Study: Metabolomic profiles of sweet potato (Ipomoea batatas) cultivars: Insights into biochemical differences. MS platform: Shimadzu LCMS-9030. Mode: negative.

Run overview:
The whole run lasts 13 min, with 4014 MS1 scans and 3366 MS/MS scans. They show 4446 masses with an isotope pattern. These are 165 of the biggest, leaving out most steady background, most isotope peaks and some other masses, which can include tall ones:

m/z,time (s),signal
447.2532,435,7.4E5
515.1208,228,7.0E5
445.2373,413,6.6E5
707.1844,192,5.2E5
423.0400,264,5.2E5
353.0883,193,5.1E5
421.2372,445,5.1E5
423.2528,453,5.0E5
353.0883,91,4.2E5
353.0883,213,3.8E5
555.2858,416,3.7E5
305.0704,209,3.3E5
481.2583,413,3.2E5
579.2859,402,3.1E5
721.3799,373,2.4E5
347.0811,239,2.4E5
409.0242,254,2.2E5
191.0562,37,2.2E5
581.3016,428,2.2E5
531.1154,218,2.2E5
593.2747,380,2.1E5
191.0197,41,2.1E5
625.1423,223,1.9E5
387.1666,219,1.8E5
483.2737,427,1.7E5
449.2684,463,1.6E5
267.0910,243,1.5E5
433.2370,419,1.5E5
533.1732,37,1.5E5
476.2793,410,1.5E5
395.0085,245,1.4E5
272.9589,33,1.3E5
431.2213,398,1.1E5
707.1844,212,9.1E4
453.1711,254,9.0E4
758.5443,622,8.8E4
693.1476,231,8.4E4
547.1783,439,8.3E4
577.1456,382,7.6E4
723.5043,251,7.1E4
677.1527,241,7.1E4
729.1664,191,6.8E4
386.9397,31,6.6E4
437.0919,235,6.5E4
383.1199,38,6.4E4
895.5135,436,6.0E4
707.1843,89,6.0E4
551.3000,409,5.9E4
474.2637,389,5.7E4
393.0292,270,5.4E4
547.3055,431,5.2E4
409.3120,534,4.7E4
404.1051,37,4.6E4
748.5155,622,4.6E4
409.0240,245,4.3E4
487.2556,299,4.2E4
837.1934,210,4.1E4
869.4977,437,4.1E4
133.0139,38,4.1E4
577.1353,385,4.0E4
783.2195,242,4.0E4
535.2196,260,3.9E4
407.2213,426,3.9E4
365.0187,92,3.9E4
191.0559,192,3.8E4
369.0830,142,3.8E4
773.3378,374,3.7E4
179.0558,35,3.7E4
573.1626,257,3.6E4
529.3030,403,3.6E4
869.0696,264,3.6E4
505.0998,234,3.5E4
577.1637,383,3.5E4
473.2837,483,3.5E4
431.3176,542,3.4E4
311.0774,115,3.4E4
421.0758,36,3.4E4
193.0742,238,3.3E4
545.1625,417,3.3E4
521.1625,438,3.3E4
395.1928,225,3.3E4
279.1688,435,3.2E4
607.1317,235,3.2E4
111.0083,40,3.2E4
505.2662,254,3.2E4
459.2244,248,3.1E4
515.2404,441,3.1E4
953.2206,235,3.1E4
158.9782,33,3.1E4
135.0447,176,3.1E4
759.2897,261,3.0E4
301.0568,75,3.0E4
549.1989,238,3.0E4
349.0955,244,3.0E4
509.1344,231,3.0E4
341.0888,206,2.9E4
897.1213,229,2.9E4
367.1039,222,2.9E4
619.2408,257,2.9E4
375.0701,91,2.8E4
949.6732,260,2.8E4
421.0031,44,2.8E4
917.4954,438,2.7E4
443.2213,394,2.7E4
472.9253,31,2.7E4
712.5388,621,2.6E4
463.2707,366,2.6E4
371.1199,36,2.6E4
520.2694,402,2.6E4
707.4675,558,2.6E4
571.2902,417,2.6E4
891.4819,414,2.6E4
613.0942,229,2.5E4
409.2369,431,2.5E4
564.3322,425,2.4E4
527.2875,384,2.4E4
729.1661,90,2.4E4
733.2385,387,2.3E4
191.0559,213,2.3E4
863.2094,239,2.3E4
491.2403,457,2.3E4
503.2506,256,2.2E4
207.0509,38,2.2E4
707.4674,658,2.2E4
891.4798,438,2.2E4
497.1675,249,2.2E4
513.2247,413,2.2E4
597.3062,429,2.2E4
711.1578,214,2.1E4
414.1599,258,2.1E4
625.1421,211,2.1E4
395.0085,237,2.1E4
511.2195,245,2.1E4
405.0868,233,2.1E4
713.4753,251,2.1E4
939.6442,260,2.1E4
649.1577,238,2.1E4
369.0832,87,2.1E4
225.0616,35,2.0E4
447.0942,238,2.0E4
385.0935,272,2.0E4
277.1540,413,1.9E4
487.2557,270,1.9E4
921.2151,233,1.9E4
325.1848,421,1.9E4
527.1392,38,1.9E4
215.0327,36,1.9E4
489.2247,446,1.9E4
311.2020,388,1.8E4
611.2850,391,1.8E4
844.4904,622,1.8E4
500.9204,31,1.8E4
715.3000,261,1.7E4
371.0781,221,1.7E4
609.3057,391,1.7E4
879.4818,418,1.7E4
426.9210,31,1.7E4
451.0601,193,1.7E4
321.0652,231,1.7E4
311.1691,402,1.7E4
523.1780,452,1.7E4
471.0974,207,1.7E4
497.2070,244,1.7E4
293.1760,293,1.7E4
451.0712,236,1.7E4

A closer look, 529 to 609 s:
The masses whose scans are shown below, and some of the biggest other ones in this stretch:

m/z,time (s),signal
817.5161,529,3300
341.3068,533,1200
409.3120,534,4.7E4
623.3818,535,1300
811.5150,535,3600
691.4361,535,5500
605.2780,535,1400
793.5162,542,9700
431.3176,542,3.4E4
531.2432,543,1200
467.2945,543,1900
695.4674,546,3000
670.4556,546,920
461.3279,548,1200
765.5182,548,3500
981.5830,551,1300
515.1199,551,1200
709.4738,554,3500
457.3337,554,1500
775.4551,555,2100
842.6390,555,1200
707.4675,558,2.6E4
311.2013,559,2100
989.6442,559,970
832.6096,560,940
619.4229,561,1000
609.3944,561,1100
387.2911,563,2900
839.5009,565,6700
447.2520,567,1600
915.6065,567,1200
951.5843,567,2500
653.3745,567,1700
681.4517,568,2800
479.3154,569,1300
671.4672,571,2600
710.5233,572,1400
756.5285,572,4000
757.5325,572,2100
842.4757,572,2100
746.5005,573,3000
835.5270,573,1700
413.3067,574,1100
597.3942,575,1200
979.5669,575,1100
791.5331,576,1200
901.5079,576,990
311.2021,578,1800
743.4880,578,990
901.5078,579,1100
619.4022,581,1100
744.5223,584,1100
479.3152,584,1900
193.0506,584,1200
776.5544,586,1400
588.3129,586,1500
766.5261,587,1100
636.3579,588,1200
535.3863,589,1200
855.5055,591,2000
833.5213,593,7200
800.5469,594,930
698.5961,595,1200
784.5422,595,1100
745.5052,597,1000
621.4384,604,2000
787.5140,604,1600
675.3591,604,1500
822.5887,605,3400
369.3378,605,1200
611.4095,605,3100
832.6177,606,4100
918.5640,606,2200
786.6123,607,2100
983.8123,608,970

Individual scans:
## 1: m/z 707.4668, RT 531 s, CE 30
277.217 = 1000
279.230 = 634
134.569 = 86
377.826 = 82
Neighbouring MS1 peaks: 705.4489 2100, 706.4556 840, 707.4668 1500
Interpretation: Ion C40H68O8P-, likely [M-H]- of C40H69O8P; structure open. Class: Glycerophospholipids. This scan alone may not settle the call.
Chance of each structure for C40H69O8P [M-H]-:
  CCCCCC=CCC=CCC=CCCCCC(=O)OCC(COP(=O)(O)OC)OC(=O)CCCCCCCC=CCC=CCCCCC (in silico), p=14%
  something else, p=86%
Fragment ions:
  277.217 C18H29O2-

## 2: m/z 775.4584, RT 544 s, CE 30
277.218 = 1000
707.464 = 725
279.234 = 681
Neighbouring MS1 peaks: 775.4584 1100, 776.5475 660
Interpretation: This mass peaks at the same time as that of scan 1, and the two masses fit one molecule, C40H69O8P, as [M-H]- there and [M-H+HCOONa]- here. Tentatively CCC=CCC=CCC=CCCCCCCCC(=O)OC(COC(=O)CCCCCCCC=CCC=CCCCCC)COP(=O)(O)OC or a related isomer (C40H69O8P, [M-H+HCOONa]-). Another ion of the same compound would help confirm this.
Fragment ions:
  277.218 C18H29O2-
  279.234 C18H31O2-

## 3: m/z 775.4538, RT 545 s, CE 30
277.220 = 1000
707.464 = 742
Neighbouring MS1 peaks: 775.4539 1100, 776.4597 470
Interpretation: This mass peaks at the same time as that of scan 1, and together they fit one molecule, C40H69O8P, as [M-H]- there and [M-H+HCOONa]- here. That would make the ion C41H69NaO10P-.

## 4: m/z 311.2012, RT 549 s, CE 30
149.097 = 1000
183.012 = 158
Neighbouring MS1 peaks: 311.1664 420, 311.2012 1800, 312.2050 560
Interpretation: Ion C21H27O2-, likely [M-H]- of C21H28O2; structure open. Class: Benzene and substituted derivatives.
Chance of each structure for C21H28O2 [M-H]-:
  2-[(3,5-diethyl-2-hydroxyphenyl)methyl]-4,6-diethylphenol, CCc1cc(CC)c(O)c(Cc2cc(CC)cc(CC)c2O)c1, p=10%
  Cc1cc(Cc2cc(C)c(C(C)C)cc2O)c(O)cc1C(C)C, p=7%
  2-tert-butyl-6-[(3-tert-butyl-2-hydroxyphenyl)methyl]phenol, CC(C)(C)c1cccc(Cc2cccc(C(C)(C)C)c2O)c1O, p=6%
  4-tert-butyl-2-[(5-tert-butyl-2-hydroxyphenyl)methyl]phenol, CC(C)(C)c1ccc(O)c(Cc2cc(C(C)(C)C)ccc2O)c1, p=6%
  something else, p=71%
Fragment ions:
  149.097 C10H13O-

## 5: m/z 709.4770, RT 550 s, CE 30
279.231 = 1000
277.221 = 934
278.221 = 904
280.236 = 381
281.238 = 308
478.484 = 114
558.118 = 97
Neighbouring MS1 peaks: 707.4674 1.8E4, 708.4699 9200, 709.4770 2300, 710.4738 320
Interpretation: Ion formula probably C40H68O8P-. The selected precursor is its M+2 isotope peak.

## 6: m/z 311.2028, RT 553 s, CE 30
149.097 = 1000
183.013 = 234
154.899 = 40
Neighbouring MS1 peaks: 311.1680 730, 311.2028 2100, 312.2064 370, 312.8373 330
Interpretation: Ion C21H27O2-, likely [M-H]- of C21H28O2; structure open.
Fragment ions:
  149.097 C10H13O-

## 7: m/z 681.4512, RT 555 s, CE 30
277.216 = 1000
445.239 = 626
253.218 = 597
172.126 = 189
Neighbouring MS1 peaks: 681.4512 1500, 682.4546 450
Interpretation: Ion formula probably C36H67NaO8P-. Another ion of the same compound would help confirm this.

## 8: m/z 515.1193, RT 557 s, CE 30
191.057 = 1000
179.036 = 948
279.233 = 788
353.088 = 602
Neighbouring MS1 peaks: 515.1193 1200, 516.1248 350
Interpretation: Composition C25H23O12-; not identified further. This scan alone may not settle the call.

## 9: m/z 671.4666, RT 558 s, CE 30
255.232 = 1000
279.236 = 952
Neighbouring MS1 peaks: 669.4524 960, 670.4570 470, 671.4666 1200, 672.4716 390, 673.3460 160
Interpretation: Composition C37H68O8P-; not identified further.
Fragment ions:
  255.232 C16H31O2-

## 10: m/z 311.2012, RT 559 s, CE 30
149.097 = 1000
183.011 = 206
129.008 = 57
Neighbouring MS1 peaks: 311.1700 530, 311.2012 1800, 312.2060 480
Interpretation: Ion formula probably C21H27O2-.
Fragment ions:
  149.097 C10H13O-

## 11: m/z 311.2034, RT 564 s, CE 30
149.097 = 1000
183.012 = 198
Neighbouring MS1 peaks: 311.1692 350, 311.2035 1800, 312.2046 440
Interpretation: Ion C21H27O2-, likely [M-H]- of C21H28O2; structure open. Class: Benzene and substituted derivatives.
Chance of each structure for C21H28O2 [M-H]-:
  2-[(3,5-diethyl-2-hydroxyphenyl)methyl]-4,6-diethylphenol, CCc1cc(CC)c(O)c(Cc2cc(CC)cc(CC)c2O)c1, p=10%
  Cc1cc(Cc2cc(C)c(C(C)C)cc2O)c(O)cc1C(C)C, p=7%
  2-tert-butyl-6-[(3-tert-butyl-2-hydroxyphenyl)methyl]phenol, CC(C)(C)c1cccc(Cc2cccc(C(C)(C)C)c2O)c1O, p=6%
  4-tert-butyl-2-[(5-tert-butyl-2-hydroxyphenyl)methyl]phenol, CC(C)(C)c1ccc(O)c(Cc2cc(C(C)(C)C)ccc2O)c1, p=6%
  something else, p=71%
Fragment ions:
  149.097 C10H13O-

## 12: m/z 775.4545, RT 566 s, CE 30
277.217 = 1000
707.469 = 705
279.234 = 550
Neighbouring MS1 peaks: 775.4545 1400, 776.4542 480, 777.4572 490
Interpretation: This mass peaks at the same time as that of scan 1, and the two masses fit one molecule, C40H69O8P, as [M-H]- there and [M-H+HCOONa]- here. That would make the ion C41H69NaO10P-.

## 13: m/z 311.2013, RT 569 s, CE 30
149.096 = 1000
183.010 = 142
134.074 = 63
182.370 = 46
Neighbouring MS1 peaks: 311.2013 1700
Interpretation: Ion C21H27O2-, likely [M-H]- of C21H28O2; structure open. Class: Benzene and substituted derivatives.
Chance of each structure for C21H28O2 [M-H]-:
  2-[(3,5-diethyl-2-hydroxyphenyl)methyl]-4,6-diethylphenol, CCc1cc(CC)c(O)c(Cc2cc(CC)cc(CC)c2O)c1, p=13%
  4-tert-butyl-2-[(5-tert-butyl-2-hydroxyphenyl)methyl]phenol, CC(C)(C)c1ccc(O)c(Cc2cc(C(C)(C)C)ccc2O)c1, p=6%
  Cc1ccc(C(C)C)c(O)c1Cc1c(C)ccc(C(C)C)c1O, p=5%
  something else, p=76%
Fragment ions:
  149.096 C10H13O-

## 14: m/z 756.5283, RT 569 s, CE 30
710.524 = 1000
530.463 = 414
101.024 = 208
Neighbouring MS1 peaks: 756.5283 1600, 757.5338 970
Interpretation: Ion formula probably C41H74NO11-. This scan alone may not settle the call.

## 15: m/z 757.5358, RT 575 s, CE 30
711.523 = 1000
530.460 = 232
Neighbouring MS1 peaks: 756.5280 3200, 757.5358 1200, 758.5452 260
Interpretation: Ion formula probably C41H74NO11-. The selected precursor is its M+1 isotope peak.

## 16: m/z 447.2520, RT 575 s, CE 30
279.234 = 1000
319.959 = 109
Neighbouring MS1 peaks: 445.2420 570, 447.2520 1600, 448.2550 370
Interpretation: Tentatively CCCCCC=CCC=CCCCCCCCC(=O)OCC(O)COP(=O)(O)OC or a related isomer (C22H41O7P, [M-H]-). Class: Glycerophospholipids. This scan alone may not settle the call.
Fragment ions:
  279.234 C18H31O2-

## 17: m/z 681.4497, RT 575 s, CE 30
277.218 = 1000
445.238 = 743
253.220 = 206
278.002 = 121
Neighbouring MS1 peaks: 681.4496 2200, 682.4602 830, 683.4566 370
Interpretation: Composition C36H67NaO8P-; not identified further. Another ion of the same compound would help confirm this.

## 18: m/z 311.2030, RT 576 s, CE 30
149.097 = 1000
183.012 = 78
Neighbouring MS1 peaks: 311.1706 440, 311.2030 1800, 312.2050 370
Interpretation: Ion C21H27O2-, likely [M-H]- of C21H28O2; structure open.
Chance of each structure for C21H28O2 [M-H]-:
  4-tert-butyl-2-[(5-tert-butyl-2-hydroxyphenyl)methyl]phenol, CC(C)(C)c1ccc(O)c(Cc2cc(C(C)(C)C)ccc2O)c1, p=11%
  Cc1ccc(C(C)C)c(O)c1Cc1c(C)ccc(C(C)C)c1O, p=9%
  2-tert-butyl-6-[(3-tert-butyl-2-hydroxyphenyl)methyl]phenol, CC(C)(C)c1cccc(Cc2cccc(C(C)(C)C)c2O)c1O, p=5%
  4-butan-2-yl-2-[(5-butan-2-yl-2-hydroxyphenyl)methyl]phenol, CCC(C)c1ccc(O)c(Cc2cc(C(C)CC)ccc2O)c1, p=4%
  Cc1cc(Cc2cc(C)c(C(C)C)cc2O)c(O)cc1C(C)C, p=3%
  something else, p=68%
Fragment ions:
  149.097 C10H13O-

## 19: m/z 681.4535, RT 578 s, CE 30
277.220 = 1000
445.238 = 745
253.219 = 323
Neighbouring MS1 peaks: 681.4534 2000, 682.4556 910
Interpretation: Composition C38H66O8P-; not identified further. This scan alone may not settle the call.

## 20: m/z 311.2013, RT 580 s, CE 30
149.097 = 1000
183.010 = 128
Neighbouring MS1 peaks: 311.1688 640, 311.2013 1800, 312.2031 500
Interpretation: Ion C21H27O2-, likely [M-H]- of C21H28O2; structure open. Class: Benzene and substituted derivatives.
Chance of each structure for C21H28O2 [M-H]-:
  2-[(3,5-diethyl-2-hydroxyphenyl)methyl]-4,6-diethylphenol, CCc1cc(CC)c(O)c(Cc2cc(CC)cc(CC)c2O)c1, p=10%
  Cc1cc(Cc2cc(C)c(C(C)C)cc2O)c(O)cc1C(C)C, p=7%
  2-tert-butyl-6-[(3-tert-butyl-2-hydroxyphenyl)methyl]phenol, CC(C)(C)c1cccc(Cc2cccc(C(C)(C)C)c2O)c1O, p=6%
  4-tert-butyl-2-[(5-tert-butyl-2-hydroxyphenyl)methyl]phenol, CC(C)(C)c1ccc(O)c(Cc2cc(C(C)(C)C)ccc2O)c1, p=6%
  something else, p=71%
Fragment ions:
  149.097 C10H13O-

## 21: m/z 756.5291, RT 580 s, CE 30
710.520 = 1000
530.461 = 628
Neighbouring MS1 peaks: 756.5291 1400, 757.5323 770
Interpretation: Ion formula probably C41H74NO11-.
Fragment ions:
  710.520 C40H72NO9- loss of CH2O2

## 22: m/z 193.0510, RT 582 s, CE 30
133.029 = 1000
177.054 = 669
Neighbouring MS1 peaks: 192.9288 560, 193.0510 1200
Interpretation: Composition C10H9O4-; not identified further.
Fragment ions:
  133.029 C8H5O2- loss of C2H4O2

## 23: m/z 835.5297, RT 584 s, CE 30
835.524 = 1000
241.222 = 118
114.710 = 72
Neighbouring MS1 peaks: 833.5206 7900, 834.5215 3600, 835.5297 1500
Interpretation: Ion formula probably C43H78O13P-. The selected precursor is its M+2 isotope peak.

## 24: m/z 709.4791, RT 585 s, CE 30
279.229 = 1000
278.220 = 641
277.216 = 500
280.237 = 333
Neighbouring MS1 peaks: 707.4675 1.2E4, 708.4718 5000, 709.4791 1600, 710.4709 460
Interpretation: Composition C40H70O8P-; not identified further. This scan alone may not settle the call. Much of the strong signal is not assigned to this ion.

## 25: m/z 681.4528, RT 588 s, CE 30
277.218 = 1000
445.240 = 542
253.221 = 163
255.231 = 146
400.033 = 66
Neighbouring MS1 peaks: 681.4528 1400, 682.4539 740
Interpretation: Ion formula probably C36H67NaO8P-. Another ion of the same compound would help confirm this.
Fragment ions:
  277.218 C18H29O2-

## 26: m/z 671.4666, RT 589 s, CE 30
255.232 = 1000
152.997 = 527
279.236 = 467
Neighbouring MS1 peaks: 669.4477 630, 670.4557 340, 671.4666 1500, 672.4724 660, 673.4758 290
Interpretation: Ion C37H68O8P-, likely [M-H]- of C37H69O8P; structure open. Class: Glycerophospholipids. This scan alone may not settle the call.
Fragment ions:
  152.997 C3H6O5P-
  255.232 C16H31O2-

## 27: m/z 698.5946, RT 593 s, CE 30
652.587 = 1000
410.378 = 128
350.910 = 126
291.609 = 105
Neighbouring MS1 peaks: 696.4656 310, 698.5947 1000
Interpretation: Composition C41H80NO7-; not identified further. Class: Sphingolipids.
Fragment ions:
  652.587 C40H78NO5- loss of CH2O2

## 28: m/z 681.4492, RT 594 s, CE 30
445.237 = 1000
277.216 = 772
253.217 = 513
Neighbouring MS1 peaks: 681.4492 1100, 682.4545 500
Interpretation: CCC=CCC=CCC=CCCCCCCCC(=O)OC(COC(=O)CCCCCCCC=CCCCCCC)COP(=O)(O)OC or a close isomer (C38H67O8P, [M-H]-). Class: Glycerophospholipids.
Chance of each structure for C38H67O8P [M-H]-:
  CCC=CCC=CCC=CCCCCCCCC(=O)OC(COC(=O)CCCCCCCC=CCCCCCC)COP(=O)(O)OC, p=13%
  CCC=CCC=CCC=CCCCCCCCC(=O)OCC(COP(=O)(O)OC)OC(=O)CCCCCCCC=CCCCCCC (in silico), p=6%
  CCC=CCC=CCC=CCCCCCCCC(=O)OC(COC(=O)CCCCCCCC=CCCCCC)COP(=O)(O)OCC, p=3%
  something else, p=78%
Fragment ions:
  253.217 C16H29O2-
  277.216 C18H29O2-
  445.237 C22H38O7P-

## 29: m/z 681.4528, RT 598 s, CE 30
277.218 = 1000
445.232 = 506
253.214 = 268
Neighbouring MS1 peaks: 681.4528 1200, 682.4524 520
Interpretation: Ion formula probably C36H67NaO8P-. Another ion of the same compound would help confirm this.
Fragment ions:
  253.214 C14H30NaO2-
  277.218 C18H29O2-
  445.232 C20H39NaO7P-

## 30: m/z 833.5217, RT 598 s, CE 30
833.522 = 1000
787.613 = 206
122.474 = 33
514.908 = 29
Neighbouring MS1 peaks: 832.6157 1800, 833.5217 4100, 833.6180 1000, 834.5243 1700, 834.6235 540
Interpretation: Composition C43H78O13P-; not identified further. This scan alone may not settle the call.

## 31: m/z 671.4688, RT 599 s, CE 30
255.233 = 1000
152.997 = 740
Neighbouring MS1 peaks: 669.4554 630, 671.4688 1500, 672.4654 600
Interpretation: Ion C37H68O8P-, likely [M-H]- of C37H69O8P; structure open. Class: Glycerophospholipids. This scan alone may not settle the call.
Fragment ions:
  255.233 C16H31O2-

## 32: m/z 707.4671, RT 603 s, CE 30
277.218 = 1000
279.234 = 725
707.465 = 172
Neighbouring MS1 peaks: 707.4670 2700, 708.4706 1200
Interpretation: This mass peaks at the same time as that of scan 2, and the two masses fit one molecule, C40H69O8P, as [M-H+HCOONa]- there and [M-H]- here. So this ion is probably C40H68O8P-.
Chance of each structure for C40H69O8P [M-H]-:
  CCCCCC=CCC=CCC=CCCCCC(=O)OCC(COP(=O)(O)OC)OC(=O)CCCCCCCC=CCC=CCCCCC (in silico), p=16%
  something else, p=84%
Fragment ions:
  277.218 C18H29O2-
  707.465 C40H68O8P- precursor

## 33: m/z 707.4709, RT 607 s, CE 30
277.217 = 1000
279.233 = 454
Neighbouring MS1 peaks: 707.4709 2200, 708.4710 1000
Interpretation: This mass peaks at the same time as that of scan 2, and the two masses fit one molecule, C40H69O8P, as [M-H+HCOONa]- there and [M-H]- here. The ion is then C40H68O8P-.
Chance of each structure for C40H69O8P [M-H]-:
  CCCCCC=CCC=CCC=CCCCCC(=O)OCC(COP(=O)(O)OC)OC(=O)CCCCCCCC=CCC=CCCCCC (in silico), p=16%
  something else, p=84%
Fragment ions:
  277.217 C18H29O2-
  279.233 C18H31O2-

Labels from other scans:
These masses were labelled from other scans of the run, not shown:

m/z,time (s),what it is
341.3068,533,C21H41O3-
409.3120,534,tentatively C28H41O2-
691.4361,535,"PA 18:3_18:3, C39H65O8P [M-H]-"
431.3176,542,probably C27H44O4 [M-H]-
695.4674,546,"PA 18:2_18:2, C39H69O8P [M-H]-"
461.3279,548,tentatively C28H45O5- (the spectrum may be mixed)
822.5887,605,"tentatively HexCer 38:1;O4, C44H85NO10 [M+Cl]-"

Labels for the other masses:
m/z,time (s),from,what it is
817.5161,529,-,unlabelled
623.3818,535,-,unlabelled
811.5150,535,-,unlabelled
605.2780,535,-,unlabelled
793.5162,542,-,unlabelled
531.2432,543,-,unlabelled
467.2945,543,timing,probably [M+Cl]- of the molecule that gives 431.3176 (C27H44O4)
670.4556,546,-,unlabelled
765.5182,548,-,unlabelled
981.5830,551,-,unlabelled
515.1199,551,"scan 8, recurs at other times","probably C25H23O12- (perhaps background, or a peak's tail)"
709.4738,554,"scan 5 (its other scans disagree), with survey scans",probably an isotope peak of 707.4675
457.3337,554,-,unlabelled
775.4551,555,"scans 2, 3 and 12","tentatively CCC=CCC=CCC=CCCCCCCCC(=O)OC(COC(=O)CCCCCCCC=CCC=CCCCCC)COP(=O)(O)OC or an isomer, C40H69O8P [M-H+HCOONa]-"
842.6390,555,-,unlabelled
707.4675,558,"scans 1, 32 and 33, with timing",probably [M-H]- of the molecule that gives 775.4551 (C40H69O8P)
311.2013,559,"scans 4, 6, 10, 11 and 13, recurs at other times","probably C21H28O2 [M-H]- (perhaps background, or a peak's tail)"
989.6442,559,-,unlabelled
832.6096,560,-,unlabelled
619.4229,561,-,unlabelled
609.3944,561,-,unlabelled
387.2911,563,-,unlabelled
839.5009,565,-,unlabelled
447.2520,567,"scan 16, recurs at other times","tentatively CCCCCC=CCC=CCCCCCCCC(=O)OCC(O)COP(=O)(O)OC or an isomer, C22H41O7P [M-H]- (perhaps background, or a peak's tail)"
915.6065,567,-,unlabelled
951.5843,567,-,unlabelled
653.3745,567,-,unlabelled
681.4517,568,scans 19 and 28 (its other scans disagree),"CCC=CCC=CCC=CCCCCCCCC(=O)OC(COC(=O)CCCCCCCC=CCCCCCC)COP(=O)(O)OC or an isomer, C38H67O8P [M-H]-"
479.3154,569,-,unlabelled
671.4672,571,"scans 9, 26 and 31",probably C37H69O8P [M-H]-
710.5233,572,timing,probably [M-H]- of the molecule that gives 756.5285 (tentatively C40H73NO9)
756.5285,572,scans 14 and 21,"tentatively C41H74NO11-, which with 710.5233 and 746.5005 fits [M+HCOO]- of C40H73NO9"
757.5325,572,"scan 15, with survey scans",probably an isotope peak of 756.5285
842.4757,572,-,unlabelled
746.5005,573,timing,probably [M+Cl]- of the molecule that gives 756.5285 (tentatively C40H73NO9)
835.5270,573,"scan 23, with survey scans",probably an isotope peak of 834.5240
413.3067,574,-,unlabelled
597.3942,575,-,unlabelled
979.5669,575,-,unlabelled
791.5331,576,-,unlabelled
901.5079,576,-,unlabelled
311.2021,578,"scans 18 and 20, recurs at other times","probably C21H28O2 [M-H]- (perhaps background, or a peak's tail)"
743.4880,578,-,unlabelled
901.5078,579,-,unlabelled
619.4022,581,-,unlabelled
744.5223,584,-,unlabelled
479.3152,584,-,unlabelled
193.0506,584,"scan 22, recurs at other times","C10H9O4- (perhaps background, or a peak's tail)"
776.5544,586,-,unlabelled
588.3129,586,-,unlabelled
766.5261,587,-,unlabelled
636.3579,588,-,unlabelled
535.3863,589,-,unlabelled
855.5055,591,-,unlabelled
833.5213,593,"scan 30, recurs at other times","probably C43H78O13P- (perhaps background, or a peak's tail)"
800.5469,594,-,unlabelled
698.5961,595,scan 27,C41H80NO7-
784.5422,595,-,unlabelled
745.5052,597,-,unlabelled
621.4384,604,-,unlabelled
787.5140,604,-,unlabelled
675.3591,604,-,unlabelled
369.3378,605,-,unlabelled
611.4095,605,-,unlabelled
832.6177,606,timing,probably [M+HCOO]- of the molecule that gives 822.5887 (tentatively HexCer 38:1;O4)
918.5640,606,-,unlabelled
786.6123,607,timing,probably [M-H]- of the molecule that gives 822.5887 (tentatively HexCer 38:1;O4)
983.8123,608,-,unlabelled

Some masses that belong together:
- At 542 s, 2 masses probably come from one molecule, C27H44O4: 431.3176 [M-H]- and 467.2945 [M+Cl]-.
- At 555 s, 2 masses probably come from one molecule, tentatively CCC=CCC=CCC=CCCCCCCCC(=O)OC(COC(=O)CCCCCCCC=CCC=CCCCCC)COP(=O)(O)OC or an isomer (C40H69O8P): 775.4551 [M-H+HCOONa]- and 707.4675 [M-H]-.
- At 572 s, 3 masses probably come from one molecule, C40H73NO9: 756.5285 [M+HCOO]-, 710.5233 [M-H]- and 746.5005 [M+Cl]-.
- At 605 s, 3 masses probably come from one molecule, tentatively HexCer 38:1;O4 (C44H85NO10): 822.5887 [M+Cl]-, 786.6123 [M-H]- and 832.6177 [M+HCOO]-.